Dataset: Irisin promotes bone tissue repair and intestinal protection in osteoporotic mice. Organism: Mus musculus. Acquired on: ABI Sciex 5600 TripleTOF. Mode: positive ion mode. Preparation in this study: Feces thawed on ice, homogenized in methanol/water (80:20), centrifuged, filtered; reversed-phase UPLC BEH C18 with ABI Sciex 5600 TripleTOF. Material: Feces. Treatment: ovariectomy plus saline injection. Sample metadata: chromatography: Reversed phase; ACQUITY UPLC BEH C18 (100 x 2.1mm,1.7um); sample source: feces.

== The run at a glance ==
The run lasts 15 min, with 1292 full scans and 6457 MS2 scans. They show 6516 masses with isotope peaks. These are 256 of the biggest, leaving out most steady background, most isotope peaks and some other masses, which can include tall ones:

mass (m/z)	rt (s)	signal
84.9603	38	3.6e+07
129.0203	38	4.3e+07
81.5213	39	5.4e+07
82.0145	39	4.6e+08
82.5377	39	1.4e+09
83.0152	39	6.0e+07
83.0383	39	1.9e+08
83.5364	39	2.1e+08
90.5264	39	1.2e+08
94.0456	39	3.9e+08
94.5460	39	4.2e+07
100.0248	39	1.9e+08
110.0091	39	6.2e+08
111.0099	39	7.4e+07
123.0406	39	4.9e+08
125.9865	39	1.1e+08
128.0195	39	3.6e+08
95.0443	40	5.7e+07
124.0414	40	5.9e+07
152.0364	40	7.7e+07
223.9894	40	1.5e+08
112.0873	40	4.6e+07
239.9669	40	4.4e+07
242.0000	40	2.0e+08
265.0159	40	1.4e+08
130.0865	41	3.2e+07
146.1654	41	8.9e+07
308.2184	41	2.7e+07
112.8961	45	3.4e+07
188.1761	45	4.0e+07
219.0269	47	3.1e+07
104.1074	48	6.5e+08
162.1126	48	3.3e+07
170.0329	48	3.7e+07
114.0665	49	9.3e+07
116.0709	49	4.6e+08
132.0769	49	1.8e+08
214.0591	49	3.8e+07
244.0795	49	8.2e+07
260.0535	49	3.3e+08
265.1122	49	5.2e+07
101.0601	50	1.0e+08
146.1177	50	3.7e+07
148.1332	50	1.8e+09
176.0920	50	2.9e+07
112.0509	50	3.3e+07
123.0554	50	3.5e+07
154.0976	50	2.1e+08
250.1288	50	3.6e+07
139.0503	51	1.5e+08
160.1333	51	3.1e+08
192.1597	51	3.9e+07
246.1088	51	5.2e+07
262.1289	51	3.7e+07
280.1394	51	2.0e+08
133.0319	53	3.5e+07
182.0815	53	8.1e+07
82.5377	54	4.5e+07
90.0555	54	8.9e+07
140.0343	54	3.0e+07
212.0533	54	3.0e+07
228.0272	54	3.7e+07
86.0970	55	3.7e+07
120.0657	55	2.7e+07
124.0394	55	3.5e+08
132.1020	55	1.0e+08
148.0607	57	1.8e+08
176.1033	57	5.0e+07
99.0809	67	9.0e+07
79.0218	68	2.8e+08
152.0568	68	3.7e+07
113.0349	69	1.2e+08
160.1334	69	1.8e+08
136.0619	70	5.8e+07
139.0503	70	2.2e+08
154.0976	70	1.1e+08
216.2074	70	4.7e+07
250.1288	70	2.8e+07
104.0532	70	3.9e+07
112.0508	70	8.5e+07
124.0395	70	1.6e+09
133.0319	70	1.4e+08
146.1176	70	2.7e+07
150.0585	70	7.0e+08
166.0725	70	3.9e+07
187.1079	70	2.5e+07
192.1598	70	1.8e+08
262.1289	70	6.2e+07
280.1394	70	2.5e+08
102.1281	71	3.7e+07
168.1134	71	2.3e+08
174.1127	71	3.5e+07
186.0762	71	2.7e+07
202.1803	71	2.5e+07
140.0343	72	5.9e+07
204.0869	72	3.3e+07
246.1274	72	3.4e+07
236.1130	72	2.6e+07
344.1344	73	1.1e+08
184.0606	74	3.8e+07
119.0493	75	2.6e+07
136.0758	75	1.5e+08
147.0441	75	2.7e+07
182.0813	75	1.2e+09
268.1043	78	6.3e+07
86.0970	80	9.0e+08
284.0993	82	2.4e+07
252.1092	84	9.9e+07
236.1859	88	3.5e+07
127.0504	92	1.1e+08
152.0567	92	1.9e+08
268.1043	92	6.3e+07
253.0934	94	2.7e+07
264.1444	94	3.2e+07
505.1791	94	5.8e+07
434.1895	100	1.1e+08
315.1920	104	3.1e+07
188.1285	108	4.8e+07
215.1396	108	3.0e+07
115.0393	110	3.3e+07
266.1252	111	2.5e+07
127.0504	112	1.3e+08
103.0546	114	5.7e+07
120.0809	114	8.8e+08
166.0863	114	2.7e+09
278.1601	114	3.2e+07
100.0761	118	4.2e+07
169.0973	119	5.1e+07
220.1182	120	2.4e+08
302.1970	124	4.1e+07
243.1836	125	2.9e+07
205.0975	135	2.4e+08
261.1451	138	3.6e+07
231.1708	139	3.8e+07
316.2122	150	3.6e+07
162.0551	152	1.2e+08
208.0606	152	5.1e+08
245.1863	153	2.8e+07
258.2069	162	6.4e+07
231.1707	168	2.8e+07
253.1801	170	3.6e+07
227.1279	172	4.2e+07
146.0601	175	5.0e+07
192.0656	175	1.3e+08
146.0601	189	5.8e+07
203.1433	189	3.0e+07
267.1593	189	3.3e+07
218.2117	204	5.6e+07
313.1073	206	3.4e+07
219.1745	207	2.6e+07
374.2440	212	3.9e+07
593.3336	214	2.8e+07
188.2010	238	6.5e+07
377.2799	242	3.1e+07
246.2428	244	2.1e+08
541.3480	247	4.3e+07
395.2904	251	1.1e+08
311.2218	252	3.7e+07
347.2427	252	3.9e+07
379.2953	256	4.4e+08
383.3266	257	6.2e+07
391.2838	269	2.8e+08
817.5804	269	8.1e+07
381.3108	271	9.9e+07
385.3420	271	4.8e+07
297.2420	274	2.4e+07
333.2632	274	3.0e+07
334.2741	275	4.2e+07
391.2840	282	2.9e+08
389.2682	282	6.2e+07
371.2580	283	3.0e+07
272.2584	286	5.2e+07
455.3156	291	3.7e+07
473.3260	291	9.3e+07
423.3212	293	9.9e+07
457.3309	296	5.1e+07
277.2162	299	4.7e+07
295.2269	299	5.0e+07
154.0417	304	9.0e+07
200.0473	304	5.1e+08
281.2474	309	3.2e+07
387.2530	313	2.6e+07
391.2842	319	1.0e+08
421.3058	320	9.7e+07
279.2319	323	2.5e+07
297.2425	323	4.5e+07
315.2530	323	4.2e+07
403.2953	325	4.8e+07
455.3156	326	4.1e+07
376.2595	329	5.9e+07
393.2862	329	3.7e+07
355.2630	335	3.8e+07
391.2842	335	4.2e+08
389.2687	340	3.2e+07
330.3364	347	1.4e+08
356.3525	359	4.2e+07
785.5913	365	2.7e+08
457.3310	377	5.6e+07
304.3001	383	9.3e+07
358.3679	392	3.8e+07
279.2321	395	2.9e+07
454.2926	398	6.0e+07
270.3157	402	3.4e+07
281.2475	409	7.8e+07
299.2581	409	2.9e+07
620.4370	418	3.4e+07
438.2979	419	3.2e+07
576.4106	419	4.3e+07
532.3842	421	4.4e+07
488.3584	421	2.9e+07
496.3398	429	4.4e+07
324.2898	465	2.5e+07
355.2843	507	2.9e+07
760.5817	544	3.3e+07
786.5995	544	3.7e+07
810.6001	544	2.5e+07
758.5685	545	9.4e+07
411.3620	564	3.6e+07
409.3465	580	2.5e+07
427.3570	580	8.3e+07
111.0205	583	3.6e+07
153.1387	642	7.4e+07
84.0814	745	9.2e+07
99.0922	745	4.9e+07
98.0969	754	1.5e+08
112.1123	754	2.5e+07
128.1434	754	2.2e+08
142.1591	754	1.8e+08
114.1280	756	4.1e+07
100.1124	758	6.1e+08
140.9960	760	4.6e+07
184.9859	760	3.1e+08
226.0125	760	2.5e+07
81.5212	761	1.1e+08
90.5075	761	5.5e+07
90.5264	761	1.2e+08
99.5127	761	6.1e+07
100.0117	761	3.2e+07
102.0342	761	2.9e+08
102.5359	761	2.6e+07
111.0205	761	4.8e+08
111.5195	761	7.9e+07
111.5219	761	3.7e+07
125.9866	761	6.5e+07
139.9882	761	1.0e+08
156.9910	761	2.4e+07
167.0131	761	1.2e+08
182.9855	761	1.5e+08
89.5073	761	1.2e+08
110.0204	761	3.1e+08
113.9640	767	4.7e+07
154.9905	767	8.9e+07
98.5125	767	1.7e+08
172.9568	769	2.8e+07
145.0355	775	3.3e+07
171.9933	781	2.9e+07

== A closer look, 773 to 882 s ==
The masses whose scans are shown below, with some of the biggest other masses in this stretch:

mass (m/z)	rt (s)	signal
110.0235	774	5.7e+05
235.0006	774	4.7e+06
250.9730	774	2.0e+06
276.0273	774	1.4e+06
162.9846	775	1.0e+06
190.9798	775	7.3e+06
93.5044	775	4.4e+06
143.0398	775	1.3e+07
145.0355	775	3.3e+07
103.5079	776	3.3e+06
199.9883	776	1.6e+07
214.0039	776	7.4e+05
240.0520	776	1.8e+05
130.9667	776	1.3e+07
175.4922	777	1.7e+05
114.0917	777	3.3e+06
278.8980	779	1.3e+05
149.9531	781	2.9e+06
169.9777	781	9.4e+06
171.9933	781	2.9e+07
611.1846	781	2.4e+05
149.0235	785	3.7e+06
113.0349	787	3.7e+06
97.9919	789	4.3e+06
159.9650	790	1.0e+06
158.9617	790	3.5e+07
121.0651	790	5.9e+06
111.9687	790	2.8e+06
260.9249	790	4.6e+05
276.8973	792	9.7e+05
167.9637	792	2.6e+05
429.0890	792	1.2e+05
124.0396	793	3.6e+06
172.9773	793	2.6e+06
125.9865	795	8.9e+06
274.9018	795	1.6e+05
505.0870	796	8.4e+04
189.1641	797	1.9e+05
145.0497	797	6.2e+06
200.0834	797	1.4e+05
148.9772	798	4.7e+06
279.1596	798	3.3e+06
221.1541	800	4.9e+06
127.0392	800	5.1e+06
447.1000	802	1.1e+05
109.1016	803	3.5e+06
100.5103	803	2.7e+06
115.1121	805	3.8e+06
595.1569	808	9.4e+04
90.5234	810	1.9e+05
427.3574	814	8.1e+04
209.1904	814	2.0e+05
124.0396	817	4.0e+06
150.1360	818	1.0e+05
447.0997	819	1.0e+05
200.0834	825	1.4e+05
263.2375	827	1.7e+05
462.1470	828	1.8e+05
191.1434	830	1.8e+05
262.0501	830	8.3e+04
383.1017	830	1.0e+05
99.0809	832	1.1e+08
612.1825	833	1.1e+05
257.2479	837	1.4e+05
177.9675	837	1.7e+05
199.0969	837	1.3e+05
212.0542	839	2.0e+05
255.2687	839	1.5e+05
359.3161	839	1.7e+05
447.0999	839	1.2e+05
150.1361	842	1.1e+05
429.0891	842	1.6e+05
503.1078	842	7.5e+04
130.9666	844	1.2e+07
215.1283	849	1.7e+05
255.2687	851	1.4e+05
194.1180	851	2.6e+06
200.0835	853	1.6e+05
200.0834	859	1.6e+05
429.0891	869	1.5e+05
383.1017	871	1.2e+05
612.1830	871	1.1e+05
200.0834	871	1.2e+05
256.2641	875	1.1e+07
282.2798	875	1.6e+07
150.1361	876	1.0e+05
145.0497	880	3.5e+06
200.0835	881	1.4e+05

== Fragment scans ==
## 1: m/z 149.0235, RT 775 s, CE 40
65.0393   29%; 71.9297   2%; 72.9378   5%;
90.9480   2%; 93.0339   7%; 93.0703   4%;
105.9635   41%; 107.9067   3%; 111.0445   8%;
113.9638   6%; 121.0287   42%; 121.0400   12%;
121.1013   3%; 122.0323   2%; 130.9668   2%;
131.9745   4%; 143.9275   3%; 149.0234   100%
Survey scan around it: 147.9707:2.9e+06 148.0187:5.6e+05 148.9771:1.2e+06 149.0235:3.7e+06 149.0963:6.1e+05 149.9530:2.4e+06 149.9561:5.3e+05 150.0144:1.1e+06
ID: Ion formula C8H5O3+; adduct and structure open. (p = 0.99).
Annotated peaks: m/z 149.0234 C8H5O3+ (precursor); m/z 121.0287 C7H5O2+ loss of CO; m/z 93.0339 C6H5O+ loss of C2O2; m/z 65.0393 C5H5+ loss of C3O3

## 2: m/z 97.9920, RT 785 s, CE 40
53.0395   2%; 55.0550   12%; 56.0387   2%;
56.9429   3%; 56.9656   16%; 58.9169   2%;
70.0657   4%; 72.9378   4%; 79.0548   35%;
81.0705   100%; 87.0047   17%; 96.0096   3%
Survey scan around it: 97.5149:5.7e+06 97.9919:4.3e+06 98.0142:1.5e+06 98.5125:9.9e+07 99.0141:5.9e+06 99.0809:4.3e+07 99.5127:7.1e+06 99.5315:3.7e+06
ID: No annotation. The spectrum may be mixed.

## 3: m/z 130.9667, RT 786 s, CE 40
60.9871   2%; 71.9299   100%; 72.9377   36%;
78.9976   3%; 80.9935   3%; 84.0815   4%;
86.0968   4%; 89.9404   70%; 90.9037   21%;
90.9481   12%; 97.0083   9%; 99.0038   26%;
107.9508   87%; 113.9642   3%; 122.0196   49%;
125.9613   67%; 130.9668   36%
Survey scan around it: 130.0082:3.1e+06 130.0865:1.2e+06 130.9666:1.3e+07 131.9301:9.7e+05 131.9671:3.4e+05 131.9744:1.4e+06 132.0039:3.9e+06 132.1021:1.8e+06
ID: Reads as inorganic or metal-containing ion. (p = 0.80)

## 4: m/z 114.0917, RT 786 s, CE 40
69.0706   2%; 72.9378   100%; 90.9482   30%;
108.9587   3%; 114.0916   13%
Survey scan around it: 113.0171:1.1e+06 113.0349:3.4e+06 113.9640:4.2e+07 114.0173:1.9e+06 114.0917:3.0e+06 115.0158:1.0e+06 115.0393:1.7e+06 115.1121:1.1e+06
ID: Tentative composition C6H12NO+. Much of the strong signal is not assigned to this ion. The spectrum may be mixed.

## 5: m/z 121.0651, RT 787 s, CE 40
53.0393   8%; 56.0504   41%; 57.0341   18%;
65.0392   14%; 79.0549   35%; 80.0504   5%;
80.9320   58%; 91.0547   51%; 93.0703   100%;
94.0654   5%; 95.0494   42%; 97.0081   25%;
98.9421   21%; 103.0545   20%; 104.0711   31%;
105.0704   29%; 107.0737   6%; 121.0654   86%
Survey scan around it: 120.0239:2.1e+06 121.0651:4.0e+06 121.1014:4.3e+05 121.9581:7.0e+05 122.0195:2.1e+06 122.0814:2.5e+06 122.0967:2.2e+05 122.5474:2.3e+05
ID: Ion formula C8H9O+; adduct and structure open. (p = 0.99).
Annotated peaks: m/z 121.0654 C8H9O+ (precursor); m/z 103.0545 C8H7+ loss of H2O; m/z 95.0494 C6H7O+ loss of C2H2; m/z 93.0703 C7H9+ loss of CO; m/z 91.0547 C7H7+ loss of CH2O; m/z 79.0549 C6H7+ loss of C2H2O; m/z 65.0392 C5H5+ loss of C3H4O; m/z 57.0341 C3H5O+ loss of C5H4; m/z 53.0393 C4H5+ loss of C4H4O

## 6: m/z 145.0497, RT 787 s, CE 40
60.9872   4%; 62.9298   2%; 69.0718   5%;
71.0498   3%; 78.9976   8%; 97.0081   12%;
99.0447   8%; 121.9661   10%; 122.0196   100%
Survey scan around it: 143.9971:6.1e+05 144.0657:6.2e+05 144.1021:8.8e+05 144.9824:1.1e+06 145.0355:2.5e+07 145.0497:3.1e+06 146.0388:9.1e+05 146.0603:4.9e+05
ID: Ion formula C6H9O4+; adduct and structure open. Much of the strong signal is not assigned to this ion. The spectrum may be mixed.

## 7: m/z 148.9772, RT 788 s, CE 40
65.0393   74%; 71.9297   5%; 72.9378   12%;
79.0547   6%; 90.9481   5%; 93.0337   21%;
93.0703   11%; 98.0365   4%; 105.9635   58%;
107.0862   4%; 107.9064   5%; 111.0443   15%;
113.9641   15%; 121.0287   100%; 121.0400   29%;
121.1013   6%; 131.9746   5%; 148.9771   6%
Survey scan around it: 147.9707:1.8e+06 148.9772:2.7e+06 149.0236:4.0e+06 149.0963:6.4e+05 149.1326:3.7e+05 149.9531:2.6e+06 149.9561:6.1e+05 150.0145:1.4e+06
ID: Unassigned. The spectrum may be mixed.

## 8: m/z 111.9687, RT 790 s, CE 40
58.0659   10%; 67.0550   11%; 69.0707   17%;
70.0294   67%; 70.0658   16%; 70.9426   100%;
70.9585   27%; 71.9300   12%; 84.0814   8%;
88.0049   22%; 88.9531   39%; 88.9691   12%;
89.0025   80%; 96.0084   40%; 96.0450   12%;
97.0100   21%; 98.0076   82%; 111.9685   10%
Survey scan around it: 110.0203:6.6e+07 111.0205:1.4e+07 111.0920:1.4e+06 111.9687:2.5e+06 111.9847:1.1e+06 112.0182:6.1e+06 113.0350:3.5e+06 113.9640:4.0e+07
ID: Reads as inorganic or metal-containing ion. A better scan would help confirm this. (p = 0.78) The spectrum may be mixed.

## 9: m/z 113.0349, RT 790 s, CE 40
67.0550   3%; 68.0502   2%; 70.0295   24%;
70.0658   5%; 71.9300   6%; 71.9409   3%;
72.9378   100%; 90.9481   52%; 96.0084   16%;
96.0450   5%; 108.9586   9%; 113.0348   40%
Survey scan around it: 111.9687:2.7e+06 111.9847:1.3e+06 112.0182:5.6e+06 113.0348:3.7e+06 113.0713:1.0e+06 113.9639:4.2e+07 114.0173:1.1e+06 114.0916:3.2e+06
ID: Ion formula C4H5N2O2+; adduct and structure open. Much of the strong signal is not assigned to this ion. The spectrum may be mixed.

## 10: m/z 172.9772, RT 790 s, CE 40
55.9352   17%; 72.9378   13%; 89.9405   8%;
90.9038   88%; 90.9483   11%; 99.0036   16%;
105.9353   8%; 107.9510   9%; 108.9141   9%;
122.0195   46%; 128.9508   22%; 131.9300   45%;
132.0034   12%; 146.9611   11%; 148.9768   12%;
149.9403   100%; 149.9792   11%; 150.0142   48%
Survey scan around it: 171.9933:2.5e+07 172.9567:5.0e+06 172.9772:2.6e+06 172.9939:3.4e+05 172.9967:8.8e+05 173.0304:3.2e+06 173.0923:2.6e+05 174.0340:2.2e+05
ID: Reads as inorganic or metal-containing ion. (p = 0.80) The spectrum may be mixed.

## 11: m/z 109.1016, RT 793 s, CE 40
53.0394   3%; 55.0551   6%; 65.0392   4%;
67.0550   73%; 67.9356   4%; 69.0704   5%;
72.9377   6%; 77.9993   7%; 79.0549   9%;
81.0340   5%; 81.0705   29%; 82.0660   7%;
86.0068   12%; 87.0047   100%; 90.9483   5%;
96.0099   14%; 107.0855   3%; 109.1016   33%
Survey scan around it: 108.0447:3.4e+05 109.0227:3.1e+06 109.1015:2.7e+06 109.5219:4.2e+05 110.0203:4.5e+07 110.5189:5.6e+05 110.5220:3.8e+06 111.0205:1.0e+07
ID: Ion formula C8H13+; adduct and structure open. The spectrum may be mixed.

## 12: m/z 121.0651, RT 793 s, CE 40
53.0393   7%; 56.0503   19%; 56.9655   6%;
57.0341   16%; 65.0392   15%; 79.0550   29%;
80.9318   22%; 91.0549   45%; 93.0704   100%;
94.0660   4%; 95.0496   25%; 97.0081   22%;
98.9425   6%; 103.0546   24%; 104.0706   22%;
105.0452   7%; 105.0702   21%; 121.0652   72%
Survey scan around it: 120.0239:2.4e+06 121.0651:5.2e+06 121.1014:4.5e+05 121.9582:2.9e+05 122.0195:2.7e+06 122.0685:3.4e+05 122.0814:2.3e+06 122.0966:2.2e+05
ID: Ion formula C8H9O+; adduct and structure open. (p = 0.99).
Annotated peaks: m/z 121.0652 C8H9O+ (precursor); m/z 103.0546 C8H7+ loss of H2O; m/z 95.0496 C6H7O+ loss of C2H2; m/z 93.0704 C7H9+ loss of CO; m/z 91.0549 C7H7+ loss of CH2O; m/z 79.0550 C6H7+ loss of C2H2O; m/z 65.0392 C5H5+ loss of C3H4O; m/z 57.0341 C3H5O+ loss of C5H4; m/z 53.0393 C4H5+ loss of C4H4O

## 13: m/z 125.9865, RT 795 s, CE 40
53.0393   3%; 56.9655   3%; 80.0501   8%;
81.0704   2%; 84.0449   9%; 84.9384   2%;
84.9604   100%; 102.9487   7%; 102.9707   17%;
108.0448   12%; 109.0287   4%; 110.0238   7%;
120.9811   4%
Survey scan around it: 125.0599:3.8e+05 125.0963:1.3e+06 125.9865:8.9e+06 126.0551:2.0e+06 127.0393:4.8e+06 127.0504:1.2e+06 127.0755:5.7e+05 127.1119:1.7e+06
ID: Likely calcium adduct ion: CaC3H4NO2+. (p = 0.65)

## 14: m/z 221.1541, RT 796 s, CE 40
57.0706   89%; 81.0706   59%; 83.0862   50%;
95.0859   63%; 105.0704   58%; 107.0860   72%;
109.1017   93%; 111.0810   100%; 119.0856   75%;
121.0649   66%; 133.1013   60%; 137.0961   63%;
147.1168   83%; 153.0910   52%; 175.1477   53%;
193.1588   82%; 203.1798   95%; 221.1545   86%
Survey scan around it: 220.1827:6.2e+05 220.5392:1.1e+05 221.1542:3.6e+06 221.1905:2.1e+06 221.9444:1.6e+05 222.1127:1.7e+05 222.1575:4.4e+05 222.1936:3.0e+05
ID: Ion formula C14H21O2+; adduct and structure open. (p = 1.00).
Annotated peaks: m/z 221.1545 C14H21O2+ (precursor); m/z 193.1588 C13H21O+ loss of CO; m/z 153.0910 C9H13O2+ loss of C5H8; m/z 147.1168 C11H15+ loss of C3H6O2; m/z 137.0961 C9H13O+ loss of C5H8O; m/z 133.1013 C10H13+ loss of C4H8O2; m/z 121.0649 C8H9O+; m/z 119.0856 C9H11+; m/z 111.0810 C7H11O+; m/z 109.1017 C8H13+; m/z 107.0860 C8H11+; m/z 105.0704 C8H9+; m/z 95.0859 C7H11+; m/z 83.0862 C6H11+; m/z 81.0706 C6H9+; m/z 57.0706 C4H9+

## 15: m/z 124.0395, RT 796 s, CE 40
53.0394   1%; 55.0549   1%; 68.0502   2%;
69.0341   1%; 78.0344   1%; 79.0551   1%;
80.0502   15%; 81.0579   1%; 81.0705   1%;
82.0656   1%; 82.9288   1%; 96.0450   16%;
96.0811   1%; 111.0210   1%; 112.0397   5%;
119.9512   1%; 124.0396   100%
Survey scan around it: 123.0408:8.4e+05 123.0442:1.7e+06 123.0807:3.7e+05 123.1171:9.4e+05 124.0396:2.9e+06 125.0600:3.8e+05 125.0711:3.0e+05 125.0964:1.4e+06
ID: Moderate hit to nicotinic acid, C(=O)(O)c1cccnc1; C6H5NO2 as [M+H]+. The formula is firmer than the structure. The isomer Isonicotinic acid (O=C(O)c1ccncc1) fits about as well. Belongs to Pyridines and derivatives.
Annotated peaks: m/z 124.0396 C6H6NO2+ (precursor); m/z 96.0450 C5H6NO+ loss of CO; m/z 80.0502 C5H6N+ loss of CO2; m/z 78.0344 C5H4N+ loss of CH2O2; m/z 68.0502 C4H6N+ loss of C2O2; m/z 53.0394 C4H5+ loss of C2HNO2

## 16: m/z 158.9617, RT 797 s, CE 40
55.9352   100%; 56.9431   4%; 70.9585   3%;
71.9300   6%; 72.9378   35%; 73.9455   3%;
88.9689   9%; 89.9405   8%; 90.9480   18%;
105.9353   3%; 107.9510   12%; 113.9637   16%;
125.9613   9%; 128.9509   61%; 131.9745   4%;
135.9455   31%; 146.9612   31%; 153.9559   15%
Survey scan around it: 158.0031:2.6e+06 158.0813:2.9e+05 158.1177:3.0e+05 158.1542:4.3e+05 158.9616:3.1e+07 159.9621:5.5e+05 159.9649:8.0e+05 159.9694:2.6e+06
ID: Reads as salt cluster ion. (p = 0.80)

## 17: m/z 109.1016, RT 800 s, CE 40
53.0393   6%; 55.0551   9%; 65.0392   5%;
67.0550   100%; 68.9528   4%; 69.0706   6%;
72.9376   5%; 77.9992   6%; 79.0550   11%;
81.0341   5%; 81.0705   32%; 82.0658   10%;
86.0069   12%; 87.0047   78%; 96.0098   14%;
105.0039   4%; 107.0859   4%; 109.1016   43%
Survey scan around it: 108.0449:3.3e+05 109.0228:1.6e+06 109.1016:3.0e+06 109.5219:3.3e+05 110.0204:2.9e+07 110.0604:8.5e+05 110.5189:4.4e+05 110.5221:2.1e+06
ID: Ion formula C8H13+; adduct and structure open. (p = 1.00).
Annotated peaks: m/z 109.1016 C8H13+ (precursor); m/z 81.0705 C6H9+ loss of C2H4; m/z 79.0550 C6H7+ loss of C2H6; m/z 69.0706 C5H9+ loss of C3H4; m/z 67.0550 C5H7+ loss of C3H6; m/z 65.0392 C5H5+ loss of C3H8; m/z 55.0551 C4H7+ loss of C4H6; m/z 53.0393 C4H5+ loss of C4H8

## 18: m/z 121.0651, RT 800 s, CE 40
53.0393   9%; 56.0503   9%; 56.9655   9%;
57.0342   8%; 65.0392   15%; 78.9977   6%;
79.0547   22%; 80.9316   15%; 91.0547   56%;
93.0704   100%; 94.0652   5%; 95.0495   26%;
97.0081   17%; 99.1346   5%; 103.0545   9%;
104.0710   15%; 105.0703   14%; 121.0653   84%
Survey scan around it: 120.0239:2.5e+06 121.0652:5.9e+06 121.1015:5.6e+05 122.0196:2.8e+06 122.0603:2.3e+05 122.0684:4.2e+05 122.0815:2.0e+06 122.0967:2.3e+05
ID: Ion formula C8H9O+; adduct and structure open. (p = 0.99).
Annotated peaks: m/z 121.0653 C8H9O+ (precursor); m/z 103.0545 C8H7+ loss of H2O; m/z 95.0495 C6H7O+ loss of C2H2; m/z 93.0704 C7H9+ loss of CO; m/z 91.0547 C7H7+ loss of CH2O; m/z 79.0547 C6H7+ loss of C2H2O; m/z 65.0392 C5H5+ loss of C3H4O; m/z 57.0342 C3H5O+ loss of C5H4; m/z 53.0393 C4H5+ loss of C4H4O

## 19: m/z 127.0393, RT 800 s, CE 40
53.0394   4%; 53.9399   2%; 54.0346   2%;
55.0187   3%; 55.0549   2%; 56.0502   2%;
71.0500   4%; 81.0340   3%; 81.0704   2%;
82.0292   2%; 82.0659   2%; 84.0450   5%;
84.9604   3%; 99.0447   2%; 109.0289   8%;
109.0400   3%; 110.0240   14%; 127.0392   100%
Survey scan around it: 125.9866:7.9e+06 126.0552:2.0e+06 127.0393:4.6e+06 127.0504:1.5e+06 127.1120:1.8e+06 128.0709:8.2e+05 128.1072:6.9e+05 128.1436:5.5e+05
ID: Tentative composition C6H7O3+. The spectrum may be mixed.

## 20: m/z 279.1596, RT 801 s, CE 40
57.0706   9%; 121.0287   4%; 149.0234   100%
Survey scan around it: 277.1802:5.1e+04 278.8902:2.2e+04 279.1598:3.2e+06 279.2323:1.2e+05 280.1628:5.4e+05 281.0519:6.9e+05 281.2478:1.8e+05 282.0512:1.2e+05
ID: Tentatively Dibutyl phthalate, CCCCOC(=O)c1ccccc1C(=O)OCCCC or a related isomer (C16H22O4, [M+H]+). (p = 0.54). Class: Benzene and substituted derivatives.
Annotated peaks: m/z 149.0234 C8H5O3+; m/z 57.0706 C4H9+

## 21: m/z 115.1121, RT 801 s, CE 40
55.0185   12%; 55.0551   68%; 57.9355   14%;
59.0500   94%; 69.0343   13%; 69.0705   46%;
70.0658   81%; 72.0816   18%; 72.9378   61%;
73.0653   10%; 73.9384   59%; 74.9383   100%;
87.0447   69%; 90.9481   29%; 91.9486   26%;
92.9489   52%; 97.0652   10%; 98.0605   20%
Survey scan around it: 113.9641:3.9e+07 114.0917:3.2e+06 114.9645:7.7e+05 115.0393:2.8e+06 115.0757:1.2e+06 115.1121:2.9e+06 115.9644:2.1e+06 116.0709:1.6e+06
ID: Losses from the precursor: C2H6O to 69.0705, C4H8 to 59.0500. Small ions: 73.0653 C4H9O+, 72.0816 C4H10N+, 70.0658 C4H8N+, 69.0705 C5H9+, 59.0500 C3H7O+, 55.0551 C4H7+. The spectrum may be mixed.

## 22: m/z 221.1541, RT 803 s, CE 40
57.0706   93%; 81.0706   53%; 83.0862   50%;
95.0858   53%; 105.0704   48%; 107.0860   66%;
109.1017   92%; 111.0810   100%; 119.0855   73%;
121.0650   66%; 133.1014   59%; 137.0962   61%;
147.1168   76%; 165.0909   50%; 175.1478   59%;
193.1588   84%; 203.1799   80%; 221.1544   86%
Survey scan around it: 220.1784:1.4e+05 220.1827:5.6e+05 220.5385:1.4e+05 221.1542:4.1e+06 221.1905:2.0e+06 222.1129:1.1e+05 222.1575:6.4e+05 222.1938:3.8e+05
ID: Ion formula C14H21O2+; adduct and structure open. (p = 1.00).
Annotated peaks: m/z 221.1544 C14H21O2+ (precursor); m/z 193.1588 C13H21O+ loss of CO; m/z 165.0909 C10H13O2+ loss of C4H8; m/z 147.1168 C11H15+ loss of C3H6O2; m/z 137.0962 C9H13O+ loss of C5H8O; m/z 133.1014 C10H13+ loss of C4H8O2; m/z 121.0650 C8H9O+; m/z 119.0855 C9H11+; m/z 111.0810 C7H11O+; m/z 109.1017 C8H13+; m/z 107.0860 C8H11+; m/z 105.0704 C8H9+; m/z 95.0858 C7H11+; m/z 83.0862 C6H11+; m/z 81.0706 C6H9+; m/z 57.0706 C4H9+

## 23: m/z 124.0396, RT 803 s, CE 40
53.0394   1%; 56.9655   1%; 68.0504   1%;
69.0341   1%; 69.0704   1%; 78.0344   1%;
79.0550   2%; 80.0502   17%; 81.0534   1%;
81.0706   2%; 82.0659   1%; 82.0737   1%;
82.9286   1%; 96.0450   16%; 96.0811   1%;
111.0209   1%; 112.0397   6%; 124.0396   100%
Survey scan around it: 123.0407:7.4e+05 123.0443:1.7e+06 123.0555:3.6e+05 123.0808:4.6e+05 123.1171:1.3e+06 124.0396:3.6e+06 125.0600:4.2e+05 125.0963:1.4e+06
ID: Level 3: C6H5NO2 | [M+H]+ | nicotinic acid or isomer | c1ccc(C(=O)O)cn1 The spectrum does not separate it from Isonicotinic acid (O=C(O)c1ccncc1). Class: Organoheterocyclic compounds > Pyridines and derivatives.
Annotated peaks: m/z 124.0396 C6H6NO2+ (precursor); m/z 96.0450 C5H6NO+ loss of CO; m/z 80.0502 C5H6N+ loss of CO2; m/z 78.0344 C5H4N+ loss of CH2O2; m/z 68.0504 C4H6N+ loss of C2O2; m/z 53.0394 C4H5+ loss of C2HNO2

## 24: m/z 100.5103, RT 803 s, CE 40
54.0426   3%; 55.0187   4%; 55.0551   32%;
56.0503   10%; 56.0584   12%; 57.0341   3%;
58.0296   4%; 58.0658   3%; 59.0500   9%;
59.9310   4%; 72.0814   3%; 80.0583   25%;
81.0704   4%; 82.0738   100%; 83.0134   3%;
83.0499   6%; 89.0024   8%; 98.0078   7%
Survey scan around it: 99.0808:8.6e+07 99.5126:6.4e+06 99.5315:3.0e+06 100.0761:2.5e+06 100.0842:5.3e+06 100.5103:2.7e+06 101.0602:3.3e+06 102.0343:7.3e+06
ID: No confident match or formula. The spectrum may be mixed.

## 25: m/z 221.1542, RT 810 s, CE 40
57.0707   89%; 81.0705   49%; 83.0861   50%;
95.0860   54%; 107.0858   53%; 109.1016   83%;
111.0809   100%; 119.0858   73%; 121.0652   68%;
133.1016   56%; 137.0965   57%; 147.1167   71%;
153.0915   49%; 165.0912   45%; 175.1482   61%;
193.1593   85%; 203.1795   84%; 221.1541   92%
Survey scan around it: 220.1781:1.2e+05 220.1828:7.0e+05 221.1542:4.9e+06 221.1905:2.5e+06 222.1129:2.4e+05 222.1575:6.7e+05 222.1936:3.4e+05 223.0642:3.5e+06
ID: Ion formula C14H21O2+; adduct and structure open. (p = 1.00).
Annotated peaks: m/z 221.1541 C14H21O2+ (precursor); m/z 193.1593 C13H21O+ loss of CO; m/z 175.1482 C13H19+ loss of CH2O2; m/z 165.0912 C10H13O2+ loss of C4H8; m/z 153.0915 C9H13O2+ loss of C5H8; m/z 147.1167 C11H15+ loss of C3H6O2; m/z 137.0965 C9H13O+ loss of C5H8O; m/z 133.1016 C10H13+ loss of C4H8O2; m/z 121.0652 C8H9O+; m/z 119.0858 C9H11+; m/z 111.0809 C7H11O+; m/z 109.1016 C8H13+; m/z 107.0858 C8H11+; m/z 95.0860 C7H11+; m/z 83.0861 C6H11+; m/z 81.0705 C6H9+; m/z 57.0707 C4H9+

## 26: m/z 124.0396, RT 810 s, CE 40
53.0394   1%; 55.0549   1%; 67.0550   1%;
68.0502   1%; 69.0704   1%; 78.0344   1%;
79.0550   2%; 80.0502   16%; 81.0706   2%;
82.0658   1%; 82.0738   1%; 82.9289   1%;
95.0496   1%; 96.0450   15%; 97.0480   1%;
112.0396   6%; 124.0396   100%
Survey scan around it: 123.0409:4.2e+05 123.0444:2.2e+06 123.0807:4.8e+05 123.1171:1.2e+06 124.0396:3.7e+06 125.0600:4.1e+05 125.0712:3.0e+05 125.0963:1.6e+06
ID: Formula C6H5NO2, ion [M+H]+. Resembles nicotinic acid (O=C(O)c1cccnc1) but not peak for peak; possibly an isomer. Alternative with the same formula: Isonicotinic acid (O=C(O)c1ccncc1). (Organoheterocyclic compounds / Pyridines and derivatives).
Annotated peaks: m/z 124.0396 C6H6NO2+ (precursor); m/z 96.0450 C5H6NO+ loss of CO; m/z 80.0502 C5H6N+ loss of CO2; m/z 78.0344 C5H4N+ loss of CH2O2; m/z 68.0502 C4H6N+ loss of C2O2; m/z 53.0394 C4H5+ loss of C2HNO2

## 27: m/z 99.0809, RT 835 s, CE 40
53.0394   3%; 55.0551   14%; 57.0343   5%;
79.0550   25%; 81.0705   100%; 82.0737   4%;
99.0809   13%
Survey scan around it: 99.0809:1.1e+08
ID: Ion C6H11O+, likely [M+H]+ of C6H10O; structure open. (p = 0.79).
Chance of each structure for C6H10O [M+H]+: Cyclohexanone, O=C1CCCCC1 (13%); 3-methylcyclopentanone, CC1CCC(=O)C1 (8%); 4-hexen-3-one, CC=CC(=O)CC (7%); something else (72%)
Annotated peaks: m/z 99.0809 C6H11O+ (precursor); m/z 81.0705 C6H9+ loss of H2O; m/z 57.0343 C3H5O+ loss of C3H6; m/z 55.0551 C4H7+ loss of C2H4O

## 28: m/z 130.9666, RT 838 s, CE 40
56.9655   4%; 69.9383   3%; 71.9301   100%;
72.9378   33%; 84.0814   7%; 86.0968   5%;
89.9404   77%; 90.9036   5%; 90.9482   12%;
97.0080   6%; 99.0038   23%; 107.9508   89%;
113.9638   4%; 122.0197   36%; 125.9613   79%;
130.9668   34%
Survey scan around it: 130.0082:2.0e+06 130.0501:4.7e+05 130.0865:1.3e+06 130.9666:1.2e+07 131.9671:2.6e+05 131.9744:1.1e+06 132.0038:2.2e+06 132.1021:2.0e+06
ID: Reads as inorganic or metal-containing ion. (p = 0.80)

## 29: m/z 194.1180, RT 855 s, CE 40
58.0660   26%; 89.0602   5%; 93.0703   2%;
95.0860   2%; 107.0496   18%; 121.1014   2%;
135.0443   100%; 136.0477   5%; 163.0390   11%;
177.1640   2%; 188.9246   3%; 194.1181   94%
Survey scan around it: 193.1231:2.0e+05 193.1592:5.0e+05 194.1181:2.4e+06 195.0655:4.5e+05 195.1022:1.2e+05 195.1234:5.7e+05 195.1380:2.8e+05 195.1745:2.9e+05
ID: Ion C11H16NO2+, likely [M]+ of C11H16NO2; structure open. (p = 0.85).
Chance of each structure for C11H16NO2 [M]+: (4-carboxyphenyl)methyl-trimethylazanium, C[N+](C)(C)Cc1ccc(C(=O)O)cc1 (57%); (3-carboxyphenyl)methyl-trimethylazanium, C[N+](C)(C)Cc1cccc(C(=O)O)c1 (6%); something else (37%)
Annotated peaks: m/z 194.1181 C11H16NO2+ (precursor); m/z 135.0443 C8H7O2+ loss of C3H9N; m/z 107.0496 C7H7O+ loss of C4H9NO; m/z 58.0660 C3H8N+

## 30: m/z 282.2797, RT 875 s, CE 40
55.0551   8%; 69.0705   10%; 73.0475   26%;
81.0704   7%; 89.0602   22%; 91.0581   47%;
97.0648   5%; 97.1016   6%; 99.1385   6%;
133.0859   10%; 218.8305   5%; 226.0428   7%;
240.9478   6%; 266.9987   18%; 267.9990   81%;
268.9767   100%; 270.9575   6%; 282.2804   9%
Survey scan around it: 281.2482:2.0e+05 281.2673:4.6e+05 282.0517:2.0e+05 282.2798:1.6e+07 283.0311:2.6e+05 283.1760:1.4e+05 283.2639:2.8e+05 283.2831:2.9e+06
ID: Tentative composition C18H36NO+. The call may need more than this one scan. Much of the strong signal is not assigned to this ion.

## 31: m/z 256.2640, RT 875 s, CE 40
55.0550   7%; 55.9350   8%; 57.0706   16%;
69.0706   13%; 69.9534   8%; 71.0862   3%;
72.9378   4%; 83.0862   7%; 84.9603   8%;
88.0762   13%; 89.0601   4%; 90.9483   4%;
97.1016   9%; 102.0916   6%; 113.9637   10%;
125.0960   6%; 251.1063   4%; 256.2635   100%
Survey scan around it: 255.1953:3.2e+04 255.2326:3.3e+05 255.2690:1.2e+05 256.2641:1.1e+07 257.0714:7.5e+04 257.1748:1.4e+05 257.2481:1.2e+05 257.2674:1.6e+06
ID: Ion formula C16H34NO+; adduct and structure open. (p = 0.98).
Chance of each structure for C16H33NO [M+H]+: Palmitamide, CCCCCCCCCCCCCCCC(N)=O (28%); something else (72%)
Annotated peaks: m/z 256.2635 C16H34NO+ (precursor); m/z 125.0960 C8H13O+; m/z 102.0916 C5H12NO+; m/z 97.1016 C7H13+; m/z 88.0762 C4H10NO+; m/z 83.0862 C6H11+; m/z 71.0862 C5H11+; m/z 69.0706 C5H9+; m/z 57.0706 C4H9+; m/z 55.0550 C4H7+

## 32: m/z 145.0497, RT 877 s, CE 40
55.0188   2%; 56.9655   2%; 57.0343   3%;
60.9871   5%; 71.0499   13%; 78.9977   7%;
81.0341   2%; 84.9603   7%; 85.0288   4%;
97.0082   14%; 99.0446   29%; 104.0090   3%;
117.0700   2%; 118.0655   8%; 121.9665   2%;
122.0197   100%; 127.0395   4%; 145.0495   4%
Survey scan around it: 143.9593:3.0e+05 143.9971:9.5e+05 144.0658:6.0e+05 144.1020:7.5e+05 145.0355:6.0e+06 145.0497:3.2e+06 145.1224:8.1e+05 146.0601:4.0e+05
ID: Ion formula C6H9O4+; adduct and structure open. Much of the strong signal is not assigned to this ion. The spectrum may be mixed.

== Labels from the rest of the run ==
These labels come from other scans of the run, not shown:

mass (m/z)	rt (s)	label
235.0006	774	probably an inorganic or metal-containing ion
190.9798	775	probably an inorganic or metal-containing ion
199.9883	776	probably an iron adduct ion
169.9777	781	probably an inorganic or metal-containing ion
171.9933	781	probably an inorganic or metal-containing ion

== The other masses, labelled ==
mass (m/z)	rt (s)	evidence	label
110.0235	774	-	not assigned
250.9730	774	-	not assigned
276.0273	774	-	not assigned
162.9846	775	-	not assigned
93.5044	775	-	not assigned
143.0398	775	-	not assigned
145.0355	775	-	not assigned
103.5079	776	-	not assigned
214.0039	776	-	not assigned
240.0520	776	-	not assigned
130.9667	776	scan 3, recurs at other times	probably an inorganic or metal-containing ion (perhaps background, or a peak's tail)
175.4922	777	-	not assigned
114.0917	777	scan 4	tentatively C6H12NO+ (the spectrum may be mixed)
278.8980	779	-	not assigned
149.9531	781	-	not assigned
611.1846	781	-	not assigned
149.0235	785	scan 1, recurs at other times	C8H5O3+ (perhaps background, or a peak's tail)
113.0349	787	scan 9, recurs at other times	probably C4H5N2O2+ (the spectrum may be mixed) (perhaps background, or a peak's tail)
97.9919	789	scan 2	not assigned
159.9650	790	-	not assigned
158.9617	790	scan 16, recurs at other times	probably a salt cluster ion (perhaps background, or a peak's tail)
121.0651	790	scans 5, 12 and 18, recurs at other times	C8H9O+ (perhaps background, or a peak's tail)
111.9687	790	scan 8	probably an inorganic or metal-containing ion
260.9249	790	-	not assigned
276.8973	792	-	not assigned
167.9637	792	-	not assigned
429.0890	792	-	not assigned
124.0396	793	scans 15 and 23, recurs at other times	tentatively nicotinic acid or an isomer, C6H5NO2 [M+H]+ (perhaps background, or a peak's tail)
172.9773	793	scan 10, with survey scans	probably an isotope peak of 169.9777
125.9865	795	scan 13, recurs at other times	probably a calcium adduct ion (perhaps background, or a peak's tail)
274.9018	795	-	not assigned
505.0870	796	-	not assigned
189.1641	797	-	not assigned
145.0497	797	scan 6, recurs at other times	probably C6H9O4+ (the spectrum may be mixed) (perhaps background, or a peak's tail)
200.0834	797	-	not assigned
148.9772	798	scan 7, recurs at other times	not assigned (perhaps background, or a peak's tail)
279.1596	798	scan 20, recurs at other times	tentatively Dibutyl phthalate or an isomer, C16H22O4 [M+H]+, usually a lab contaminant (perhaps background, or a peak's tail)
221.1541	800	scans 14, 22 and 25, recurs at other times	C14H21O2+ (perhaps background, or a peak's tail)
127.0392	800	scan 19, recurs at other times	tentatively C6H7O3+ (the spectrum may be mixed) (perhaps background, or a peak's tail)
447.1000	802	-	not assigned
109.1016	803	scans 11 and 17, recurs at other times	probably C8H13+ (the spectrum may be mixed) (perhaps background, or a peak's tail)
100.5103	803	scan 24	not assigned
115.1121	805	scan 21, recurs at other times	not assigned (perhaps background, or a peak's tail)
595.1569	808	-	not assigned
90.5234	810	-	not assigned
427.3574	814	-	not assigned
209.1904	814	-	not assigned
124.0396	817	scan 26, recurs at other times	tentatively nicotinic acid or an isomer, C6H5NO2 [M+H]+ (perhaps background, or a peak's tail)
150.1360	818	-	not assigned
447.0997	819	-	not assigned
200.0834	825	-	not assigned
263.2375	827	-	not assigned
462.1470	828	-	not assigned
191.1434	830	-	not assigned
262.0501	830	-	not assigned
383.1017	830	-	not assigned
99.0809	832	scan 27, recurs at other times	probably C6H10O [M+H]+ (perhaps background, or a peak's tail)
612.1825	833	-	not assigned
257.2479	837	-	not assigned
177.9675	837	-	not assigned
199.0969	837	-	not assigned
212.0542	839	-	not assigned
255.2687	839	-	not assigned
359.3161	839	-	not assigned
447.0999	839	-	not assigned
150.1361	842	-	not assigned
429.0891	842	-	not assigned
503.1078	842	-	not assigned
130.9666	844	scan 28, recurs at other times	probably an inorganic or metal-containing ion (perhaps background, or a peak's tail)
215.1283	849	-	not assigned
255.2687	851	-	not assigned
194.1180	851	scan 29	probably C11H16NO2 [M]+
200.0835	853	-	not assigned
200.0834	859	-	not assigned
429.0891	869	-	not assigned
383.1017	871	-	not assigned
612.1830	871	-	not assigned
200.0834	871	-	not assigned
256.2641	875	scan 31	C16H34NO+
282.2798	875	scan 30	tentatively C18H36NO+ (the spectrum may be mixed)
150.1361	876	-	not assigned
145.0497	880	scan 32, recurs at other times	probably C6H9O4+ (the spectrum may be mixed) (perhaps background, or a peak's tail)
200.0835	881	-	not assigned